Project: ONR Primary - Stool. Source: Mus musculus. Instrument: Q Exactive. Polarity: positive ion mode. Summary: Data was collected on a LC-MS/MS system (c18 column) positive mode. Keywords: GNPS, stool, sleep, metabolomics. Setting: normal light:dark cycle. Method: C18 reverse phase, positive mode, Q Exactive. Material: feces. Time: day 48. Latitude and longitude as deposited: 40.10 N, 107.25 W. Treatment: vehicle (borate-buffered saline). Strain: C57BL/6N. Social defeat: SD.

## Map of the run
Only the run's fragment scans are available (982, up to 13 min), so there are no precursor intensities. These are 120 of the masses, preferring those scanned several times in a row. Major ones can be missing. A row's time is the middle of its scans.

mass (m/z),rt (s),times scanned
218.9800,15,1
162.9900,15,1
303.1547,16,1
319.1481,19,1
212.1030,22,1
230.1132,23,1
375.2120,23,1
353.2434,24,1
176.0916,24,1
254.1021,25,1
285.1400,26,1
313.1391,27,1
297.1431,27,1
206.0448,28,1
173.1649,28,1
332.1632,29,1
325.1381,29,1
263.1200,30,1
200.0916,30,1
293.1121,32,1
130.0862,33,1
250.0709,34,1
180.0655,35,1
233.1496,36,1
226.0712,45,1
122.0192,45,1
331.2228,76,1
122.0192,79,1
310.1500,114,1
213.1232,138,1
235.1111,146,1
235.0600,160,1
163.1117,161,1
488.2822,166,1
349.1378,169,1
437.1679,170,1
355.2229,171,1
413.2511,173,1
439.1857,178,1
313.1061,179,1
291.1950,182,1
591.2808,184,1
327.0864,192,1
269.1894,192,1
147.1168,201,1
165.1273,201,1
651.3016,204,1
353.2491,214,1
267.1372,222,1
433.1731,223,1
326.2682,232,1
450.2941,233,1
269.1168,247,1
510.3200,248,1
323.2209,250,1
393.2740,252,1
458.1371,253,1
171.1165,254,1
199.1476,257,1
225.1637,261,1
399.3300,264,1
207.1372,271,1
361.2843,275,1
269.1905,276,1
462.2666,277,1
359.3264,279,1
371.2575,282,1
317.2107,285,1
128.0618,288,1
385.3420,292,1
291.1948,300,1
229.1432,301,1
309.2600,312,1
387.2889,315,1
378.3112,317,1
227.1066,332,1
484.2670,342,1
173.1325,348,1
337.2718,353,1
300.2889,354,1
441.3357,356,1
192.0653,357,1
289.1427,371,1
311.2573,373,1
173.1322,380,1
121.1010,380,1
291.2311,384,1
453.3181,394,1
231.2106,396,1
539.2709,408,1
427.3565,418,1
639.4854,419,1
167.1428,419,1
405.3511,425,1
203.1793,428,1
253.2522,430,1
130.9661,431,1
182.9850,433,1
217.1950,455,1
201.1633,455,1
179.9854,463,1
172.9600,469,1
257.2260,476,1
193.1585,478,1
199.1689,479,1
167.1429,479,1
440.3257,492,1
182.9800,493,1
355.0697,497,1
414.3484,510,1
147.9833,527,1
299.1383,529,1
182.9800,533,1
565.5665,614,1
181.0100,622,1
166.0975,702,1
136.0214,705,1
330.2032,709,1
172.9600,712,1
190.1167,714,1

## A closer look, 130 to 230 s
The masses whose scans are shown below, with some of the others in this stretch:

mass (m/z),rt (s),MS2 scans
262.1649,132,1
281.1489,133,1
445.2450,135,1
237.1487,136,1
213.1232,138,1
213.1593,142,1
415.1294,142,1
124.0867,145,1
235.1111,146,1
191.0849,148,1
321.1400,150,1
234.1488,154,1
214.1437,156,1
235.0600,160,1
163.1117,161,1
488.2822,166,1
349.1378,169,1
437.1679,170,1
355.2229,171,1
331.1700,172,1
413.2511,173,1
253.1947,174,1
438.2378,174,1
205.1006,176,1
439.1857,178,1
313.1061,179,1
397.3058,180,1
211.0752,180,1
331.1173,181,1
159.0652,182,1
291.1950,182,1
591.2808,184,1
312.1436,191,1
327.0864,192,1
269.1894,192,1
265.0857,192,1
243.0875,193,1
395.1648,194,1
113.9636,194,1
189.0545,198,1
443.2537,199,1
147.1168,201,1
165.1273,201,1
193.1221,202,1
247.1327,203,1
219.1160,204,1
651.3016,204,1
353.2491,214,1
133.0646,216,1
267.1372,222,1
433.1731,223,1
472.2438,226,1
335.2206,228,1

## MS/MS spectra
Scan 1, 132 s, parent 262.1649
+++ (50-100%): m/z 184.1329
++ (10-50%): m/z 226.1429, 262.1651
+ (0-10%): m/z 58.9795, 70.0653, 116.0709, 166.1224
Likely formula C12H23NO5 ([M+H]+, ion C12H24NO5+).
Peaks: 70.0653 C4H8N+ | 116.0709 C5H10NO2+ | 166.1224 C10H16NO+ | 184.1329 C10H18NO2+ (C2H6O3 lost) | 226.1429 C12H20NO3+ (2 H2O lost) | 262.1651 precursor

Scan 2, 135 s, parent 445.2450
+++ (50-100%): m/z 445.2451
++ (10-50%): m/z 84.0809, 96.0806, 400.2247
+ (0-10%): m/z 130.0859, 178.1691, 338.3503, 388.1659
Precursor loses CH3NO to 400.2247. Low-mass fragments fit 130.0859 C6H12NO2+, 96.0806 C6H10N+, 84.0809 C5H10N+. Possible markers: 84.0809 (lysine or pipecolate immonium). Tentative formulas, best first: C26H34N2NaO3+ 0.09. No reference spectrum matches.

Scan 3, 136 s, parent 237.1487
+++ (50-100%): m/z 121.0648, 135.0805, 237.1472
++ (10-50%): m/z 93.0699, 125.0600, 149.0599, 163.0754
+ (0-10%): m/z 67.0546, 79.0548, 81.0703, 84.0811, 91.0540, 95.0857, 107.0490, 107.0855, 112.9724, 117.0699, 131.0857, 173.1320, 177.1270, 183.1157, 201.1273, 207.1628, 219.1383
Composition C14H21O3+; not identified further.
Peaks: 67.0546 C5H7+ | 79.0548 C6H7+ | 81.0703 C6H9+ | 91.0540 C7H7+ | 93.0699 C7H9+ | 95.0857 C7H11+ | 107.0490 C7H7O+ | 107.0855 C8H11+ | 117.0699 C9H9+ | 121.0648 C8H9O+ | 125.0600 C7H9O2+ | 131.0857 C10H11+ | 135.0805 C9H11O+ | 149.0599 C9H9O2+ (C5H12O lost) | 163.0754 C10H11O2+ (C4H10O lost) | 173.1320 C13H17+ (CH2O2 + H2O lost) | 177.1270 C12H17O+ (C2H4O2 lost) | 201.1273 C14H17O+ (2 H2O lost) | 219.1383 C14H19O2+ (H2O lost) | 237.1472 precursor

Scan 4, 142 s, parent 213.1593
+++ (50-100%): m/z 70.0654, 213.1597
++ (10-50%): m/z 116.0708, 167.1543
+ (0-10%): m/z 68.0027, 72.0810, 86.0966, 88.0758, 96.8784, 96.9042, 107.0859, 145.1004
Composition C11H21N2O2+; not identified further.
Peaks: 70.0654 C4H8N+ | 72.0810 C4H10N+ | 86.0966 C5H12N+ | 88.0758 C4H10NO+ | 107.0859 C8H11+ | 116.0708 C5H10NO2+ (C6H11N lost) | 167.1543 C10H19N2+ (CH2O2 lost) | 213.1597 precursor

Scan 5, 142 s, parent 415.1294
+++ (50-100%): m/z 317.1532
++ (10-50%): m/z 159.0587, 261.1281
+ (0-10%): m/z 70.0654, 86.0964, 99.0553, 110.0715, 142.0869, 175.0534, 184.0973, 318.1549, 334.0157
Tentatively CCC(=O)SCCNC(=O)CCNC(=O)C(O)C(C)(C)COP(=O)(O)O (C14H27N2O8PS, [M+H]+).
Peaks: 70.0654 C4H8N+ | 86.0964 C5H12N+ | 99.0553 C4H7N2O+ | 142.0869 C7H12NO2+ | 159.0587 C6H11N2OS+ | 184.0973 C9H14NO3+ | 317.1532 C14H25N2O4S+ (H3PO4 lost)
Ranked candidates for C14H27N2O8PS [M+H]+: CCC(=O)SCCNC(=O)CCNC(=O)C(O)C(C)(C)COP(=O)(O)O: 66% | something else: 34%

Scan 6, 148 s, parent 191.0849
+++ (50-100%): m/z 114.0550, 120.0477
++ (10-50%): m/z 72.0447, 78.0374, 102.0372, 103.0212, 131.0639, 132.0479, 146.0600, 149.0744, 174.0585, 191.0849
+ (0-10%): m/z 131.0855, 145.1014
Likely formula C7H14N2O2S ([M+H]+, ion C7H15N2O2S+).
Peaks: 72.0447 C3H6NO+ | 78.0374 C2H8NS+ | 102.0372 C4H8NS+ (C3H7NO2 lost) | 103.0212 C4H7OS+ (C3H8N2O lost) | 114.0550 C5H8NO2+ (C2H7NS lost) | 120.0477 C4H10NOS+ (C3H5NO lost) | 131.0639 C5H11N2S+ (C2H4O2 lost) | 132.0479 C5H10NOS+ (C2H5NO lost) | 149.0744 C5H13N2OS+ (C2H2O lost) | 174.0585 C7H12NO2S+ (NH3 lost) | 191.0849 precursor
Ranked candidates for C7H14N2O2S [M+H]+: S-[2-(3-aminopropanoylamino)ethyl] ethanethioate, CC(=O)SCCNC(=O)CCN: 38% | CC(=O)NCCC(=O)SCCN (in silico): 4% | something else: 58%

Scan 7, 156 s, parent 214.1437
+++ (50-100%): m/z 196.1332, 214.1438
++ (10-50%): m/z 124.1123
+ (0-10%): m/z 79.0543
Composition C11H20NO3+; not identified further.
Peaks: 79.0543 C6H7+ | 124.1123 C8H14N+ (C3H6O3 lost) | 196.1332 C11H18NO2+ (H2O lost) | 214.1438 precursor

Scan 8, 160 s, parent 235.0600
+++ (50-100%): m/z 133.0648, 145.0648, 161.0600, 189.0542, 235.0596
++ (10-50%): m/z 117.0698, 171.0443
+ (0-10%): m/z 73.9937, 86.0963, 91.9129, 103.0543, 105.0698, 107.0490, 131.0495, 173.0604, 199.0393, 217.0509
Likely formula C12H10O5 ([M+H]+, ion C12H11O5+).
Peaks: 103.0543 C8H7+ | 105.0698 C8H9+ | 107.0490 C7H7O+ | 117.0698 C9H9+ | 131.0495 C9H7O+ | 133.0648 C9H9O+ | 145.0648 C10H9O+ (C2H2O4 lost) | 161.0600 C10H9O2+ (C2H2O3 lost) | 171.0443 C11H7O2+ (CH2O2 + H2O lost) | 173.0604 C11H9O2+ (CH2O3 lost) | 189.0542 C11H9O3+ (CH2O2 lost) | 199.0393 C12H7O3+ (2 H2O lost) | 235.0596 precursor

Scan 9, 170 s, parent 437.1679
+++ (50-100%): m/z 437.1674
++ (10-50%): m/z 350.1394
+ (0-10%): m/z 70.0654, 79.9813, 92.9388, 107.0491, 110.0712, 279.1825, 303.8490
Tentative composition C22H26N2NaO6+. A better scan would help confirm this.
Peaks: 70.0654 C4H8N+ | 107.0491 C7H7O+ | 350.1394 C21H20NO4+ | 437.1674 precursor

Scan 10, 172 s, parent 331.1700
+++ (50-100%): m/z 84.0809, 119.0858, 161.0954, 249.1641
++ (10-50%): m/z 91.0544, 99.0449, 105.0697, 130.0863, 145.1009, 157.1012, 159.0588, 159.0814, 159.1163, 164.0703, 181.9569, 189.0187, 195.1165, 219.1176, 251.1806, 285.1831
Low-mass fragments fit 159.1163 C12H15+, 157.1012 C12H13+, 145.1009 C11H13+, 130.0863 C6H12NO2+, 119.0858 C9H11+, 105.0697 C8H9+, 91.0544 C7H7+, 84.0809 C5H10N+. Possible markers: 91.0544 (benzyl or tropylium), 84.0809 (lysine or pipecolate immonium). No confident formula. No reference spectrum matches.

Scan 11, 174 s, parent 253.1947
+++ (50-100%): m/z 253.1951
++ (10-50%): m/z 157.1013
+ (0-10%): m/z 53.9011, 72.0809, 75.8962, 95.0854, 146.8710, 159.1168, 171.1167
Composition C19H25+; not identified further.
Peaks: 95.0854 C7H11+ | 157.1013 C12H13+ (C7H12 lost) | 159.1168 C12H15+ (C7H10 lost) | 171.1167 C13H15+ (C6H10 lost) | 253.1951 precursor

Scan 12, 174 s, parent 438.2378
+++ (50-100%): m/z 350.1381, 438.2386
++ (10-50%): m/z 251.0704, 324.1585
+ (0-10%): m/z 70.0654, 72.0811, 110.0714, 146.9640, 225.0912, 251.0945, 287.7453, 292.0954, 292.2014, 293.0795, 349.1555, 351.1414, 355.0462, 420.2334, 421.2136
Likely formula C25H31N3O4 ([M+H]+, ion C25H32N3O4+).
Peaks: 70.0654 C4H8N+ | 72.0811 C4H10N+ | 110.0714 C5H8N3+ | 225.0912 C15H13O2+ | 251.0704 C16H11O3+ | 292.2014 C16H26N3O2+ | 324.1585 C20H22NO3+ | 349.1555 C21H21N2O3+ (C4H11NO lost) | 350.1381 C21H20NO4+ (C4H12N2 lost) | 421.2136 C25H29N2O4+ (NH3 lost) | 438.2386 precursor

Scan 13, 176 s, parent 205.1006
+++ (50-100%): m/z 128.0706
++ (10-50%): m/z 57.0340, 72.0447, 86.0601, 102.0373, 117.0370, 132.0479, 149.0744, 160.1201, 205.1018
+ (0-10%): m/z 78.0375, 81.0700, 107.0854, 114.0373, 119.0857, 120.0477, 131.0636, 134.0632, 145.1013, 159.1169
Likely formula C8H16N2O2S ([M+H]+, ion C8H17N2O2S+). Likely class: Carboxylic acids and derivatives.
Peaks: 57.0340 C3H5O+ | 72.0447 C3H6NO+ | 78.0375 C2H8NS+ | 81.0700 C6H9+ | 86.0601 C4H8NO+ | 102.0373 C4H8NS+ | 107.0854 C8H11+ | 114.0373 C5H8NS+ (C3H9NO2 lost) | 117.0370 C5H9OS+ (C3H8N2O lost) | 120.0477 C4H10NOS+ (C4H7NO lost) | 128.0706 C6H10NO2+ (C2H7NS lost) | 131.0636 C5H11N2S+ (C3H6O2 lost) | 132.0479 C5H10NOS+ (C3H7NO lost) | 134.0632 C5H12NOS+ (C3H5NO lost) | 149.0744 C5H13N2OS+ (C3H4O lost) | 205.1018 precursor
Ranked candidates for C8H16N2O2S [M+H]+: CCC(=O)NCCC(=O)NCCS (in silico): 10% | something else: 90%

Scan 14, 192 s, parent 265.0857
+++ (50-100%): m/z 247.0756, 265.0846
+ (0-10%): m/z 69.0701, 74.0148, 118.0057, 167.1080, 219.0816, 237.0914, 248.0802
Composition C17H13O3+; not identified further.
Peaks: 237.0914 C16H13O2+ (CO lost) | 247.0756 C17H11O2+ (H2O lost) | 265.0846 precursor

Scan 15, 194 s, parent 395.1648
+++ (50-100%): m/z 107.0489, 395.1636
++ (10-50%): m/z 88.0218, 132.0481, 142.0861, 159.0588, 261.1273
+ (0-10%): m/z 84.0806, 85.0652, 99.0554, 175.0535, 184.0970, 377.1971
Composition C19H27N2O5S+; not identified further.
Peaks: 84.0806 C5H10N+ | 85.0652 C5H9O+ | 88.0218 C3H6NS+ | 99.0554 C4H7N2O+ | 107.0489 C7H7O+ | 132.0481 C5H10NOS+ | 142.0861 C7H12NO2+ | 159.0588 C6H11N2OS+ | 184.0970 C9H14NO3+ | 261.1273 C11H21N2O3S+ | 395.1636 precursor

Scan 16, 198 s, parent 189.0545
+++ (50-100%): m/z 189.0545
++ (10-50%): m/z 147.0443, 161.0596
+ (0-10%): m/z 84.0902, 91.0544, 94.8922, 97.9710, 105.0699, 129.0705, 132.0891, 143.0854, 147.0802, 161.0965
Composition C11H9O3+; not identified further.
Peaks: 91.0544 C7H7+ (C4H2O3 lost) | 105.0699 C8H9+ (C3O3 lost) | 147.0443 C9H7O2+ (C2H2O lost) | 161.0596 C10H9O2+ (CO lost) | 189.0545 precursor

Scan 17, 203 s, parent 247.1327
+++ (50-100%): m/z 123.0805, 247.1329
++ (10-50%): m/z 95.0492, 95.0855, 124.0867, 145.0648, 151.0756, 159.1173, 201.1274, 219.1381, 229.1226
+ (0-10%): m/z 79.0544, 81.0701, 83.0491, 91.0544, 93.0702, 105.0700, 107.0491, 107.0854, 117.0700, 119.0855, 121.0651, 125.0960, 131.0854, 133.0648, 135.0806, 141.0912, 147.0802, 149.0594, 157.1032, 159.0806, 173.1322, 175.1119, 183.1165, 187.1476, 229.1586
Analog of 1,2-Dihydro-alpha-santonin (CC1=C2C3OC(=O)C(C)C3CCC2(C)CCC1=O); mass difference -2.0157, -H2. That gives C15H18O3 ([M+H]+). The scaffold is a hypothesis.
Peaks: 79.0544 C6H7+ | 81.0701 C6H9+ | 83.0491 C5H7O+ | 91.0544 C7H7+ | 93.0702 C7H9+ | 95.0492 C6H7O+ | 95.0855 C7H11+ | 105.0700 C8H9+ | 107.0491 C7H7O+ | 107.0854 C8H11+ | 117.0700 C9H9+ | 119.0855 C9H11+ | 121.0651 C8H9O+ | 123.0805 C8H11O+ | 131.0854 C10H11+ | 133.0648 C9H9O+ | 135.0806 C9H11O+ | 145.0648 C10H9O+ | 147.0802 C10H11O+ | 149.0594 C9H9O2+ (C6H10O lost) | 151.0756 C9H11O2+ (C6H8O lost) | 159.0806 C11H11O+ (C4H8O2 lost) | 159.1173 C12H15+ (C3H4O3 lost) | 173.1322 C13H17+ (C2H2O3 lost) | 175.1119 C12H15O+ (C3H4O2 lost) | 183.1165 C14H15+ (CH2O2 + H2O lost) | 201.1274 C14H17O+ (CH2O2 lost) | 219.1381 C14H19O2+ (CO lost) | 229.1226 C15H17O2+ (H2O lost) | 247.1329 precursor

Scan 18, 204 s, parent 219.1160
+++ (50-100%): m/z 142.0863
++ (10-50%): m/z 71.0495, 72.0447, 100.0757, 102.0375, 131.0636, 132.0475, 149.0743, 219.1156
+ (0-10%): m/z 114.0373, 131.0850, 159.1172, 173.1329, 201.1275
Likely formula C9H18N2O2S ([M+H]+, ion C9H19N2O2S+).
Peaks: 71.0495 C4H7O+ | 72.0447 C3H6NO+ | 100.0757 C5H10NO+ | 102.0375 C4H8NS+ | 114.0373 C5H8NS+ | 131.0636 C5H11N2S+ (C4H8O2 lost) | 132.0475 C5H10NOS+ (C4H9NO lost) | 142.0863 C7H12NO2+ (C2H7NS lost) | 149.0743 C5H13N2OS+ (C4H6O lost) | 219.1156 precursor
Ranked candidates for C9H18N2O2S [M+H]+: CC(C)C(=O)NCCC(=O)NCCS (in silico): 16% | N-[3-oxo-3-(2-sulfanylethylamino)propyl]butanamide, CCCC(=O)NCCC(=O)NCCS: 8% | something else: 76%

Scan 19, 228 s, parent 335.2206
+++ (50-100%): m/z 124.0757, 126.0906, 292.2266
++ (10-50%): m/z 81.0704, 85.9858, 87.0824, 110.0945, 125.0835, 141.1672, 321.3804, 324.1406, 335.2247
Tentative composition C20H31O4+. A better scan would help confirm this. Much of the strong signal is not assigned to this ion.

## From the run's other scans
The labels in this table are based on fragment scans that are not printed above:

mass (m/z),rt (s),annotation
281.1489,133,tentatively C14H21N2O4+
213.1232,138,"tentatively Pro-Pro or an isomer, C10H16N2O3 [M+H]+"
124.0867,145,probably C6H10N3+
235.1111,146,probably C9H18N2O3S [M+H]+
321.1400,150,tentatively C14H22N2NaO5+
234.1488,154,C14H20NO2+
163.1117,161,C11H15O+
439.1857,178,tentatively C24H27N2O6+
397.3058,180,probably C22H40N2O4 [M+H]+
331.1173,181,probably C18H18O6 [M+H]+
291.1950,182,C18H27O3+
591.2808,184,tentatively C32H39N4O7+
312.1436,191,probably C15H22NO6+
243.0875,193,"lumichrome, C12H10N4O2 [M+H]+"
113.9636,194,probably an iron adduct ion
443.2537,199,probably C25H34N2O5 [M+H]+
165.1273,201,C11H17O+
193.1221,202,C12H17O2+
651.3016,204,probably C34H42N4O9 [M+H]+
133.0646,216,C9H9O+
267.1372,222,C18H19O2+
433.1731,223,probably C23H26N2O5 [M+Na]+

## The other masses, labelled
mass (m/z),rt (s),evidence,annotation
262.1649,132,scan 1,probably C12H23NO5 [M+H]+
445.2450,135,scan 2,unassigned
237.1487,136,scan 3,C14H21O3+
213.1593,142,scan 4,C11H21N2O2+
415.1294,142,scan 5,"tentatively CCC(=O)SCCNC(=O)CCNC(=O)C(O)C(C)(C)COP(=O)(O)O, C14H27N2O8PS [M+H]+"
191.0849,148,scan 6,probably C7H14N2O2S [M+H]+
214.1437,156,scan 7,C11H20NO3+
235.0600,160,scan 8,probably C12H10O5 [M+H]+
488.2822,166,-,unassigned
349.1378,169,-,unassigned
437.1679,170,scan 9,tentatively C22H26N2NaO6+
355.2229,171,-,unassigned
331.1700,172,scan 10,unassigned
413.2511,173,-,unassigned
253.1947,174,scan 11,C19H25+
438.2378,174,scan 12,probably C25H31N3O4 [M+H]+
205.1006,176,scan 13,probably C8H16N2O2S [M+H]+
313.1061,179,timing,probably [M+H-H2O]+ of the molecule that gives 331.1173 (C18H18O6)
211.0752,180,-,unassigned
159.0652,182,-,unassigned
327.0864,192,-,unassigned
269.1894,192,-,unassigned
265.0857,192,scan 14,C17H13O3+
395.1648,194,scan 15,C19H27N2O5S+
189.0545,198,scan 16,C11H9O3+
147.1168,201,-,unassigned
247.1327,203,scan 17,probably C15H18O3 [M+H]+
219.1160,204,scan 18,probably C9H18N2O2S [M+H]+
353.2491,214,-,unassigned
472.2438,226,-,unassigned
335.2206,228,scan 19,tentatively C20H31O4+ (the spectrum may be mixed)

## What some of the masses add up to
- At 181 s, 2 masses probably come from one molecule, C18H18O6: 331.1173 [M+H]+ and 313.1061 [M+H-H2O]+.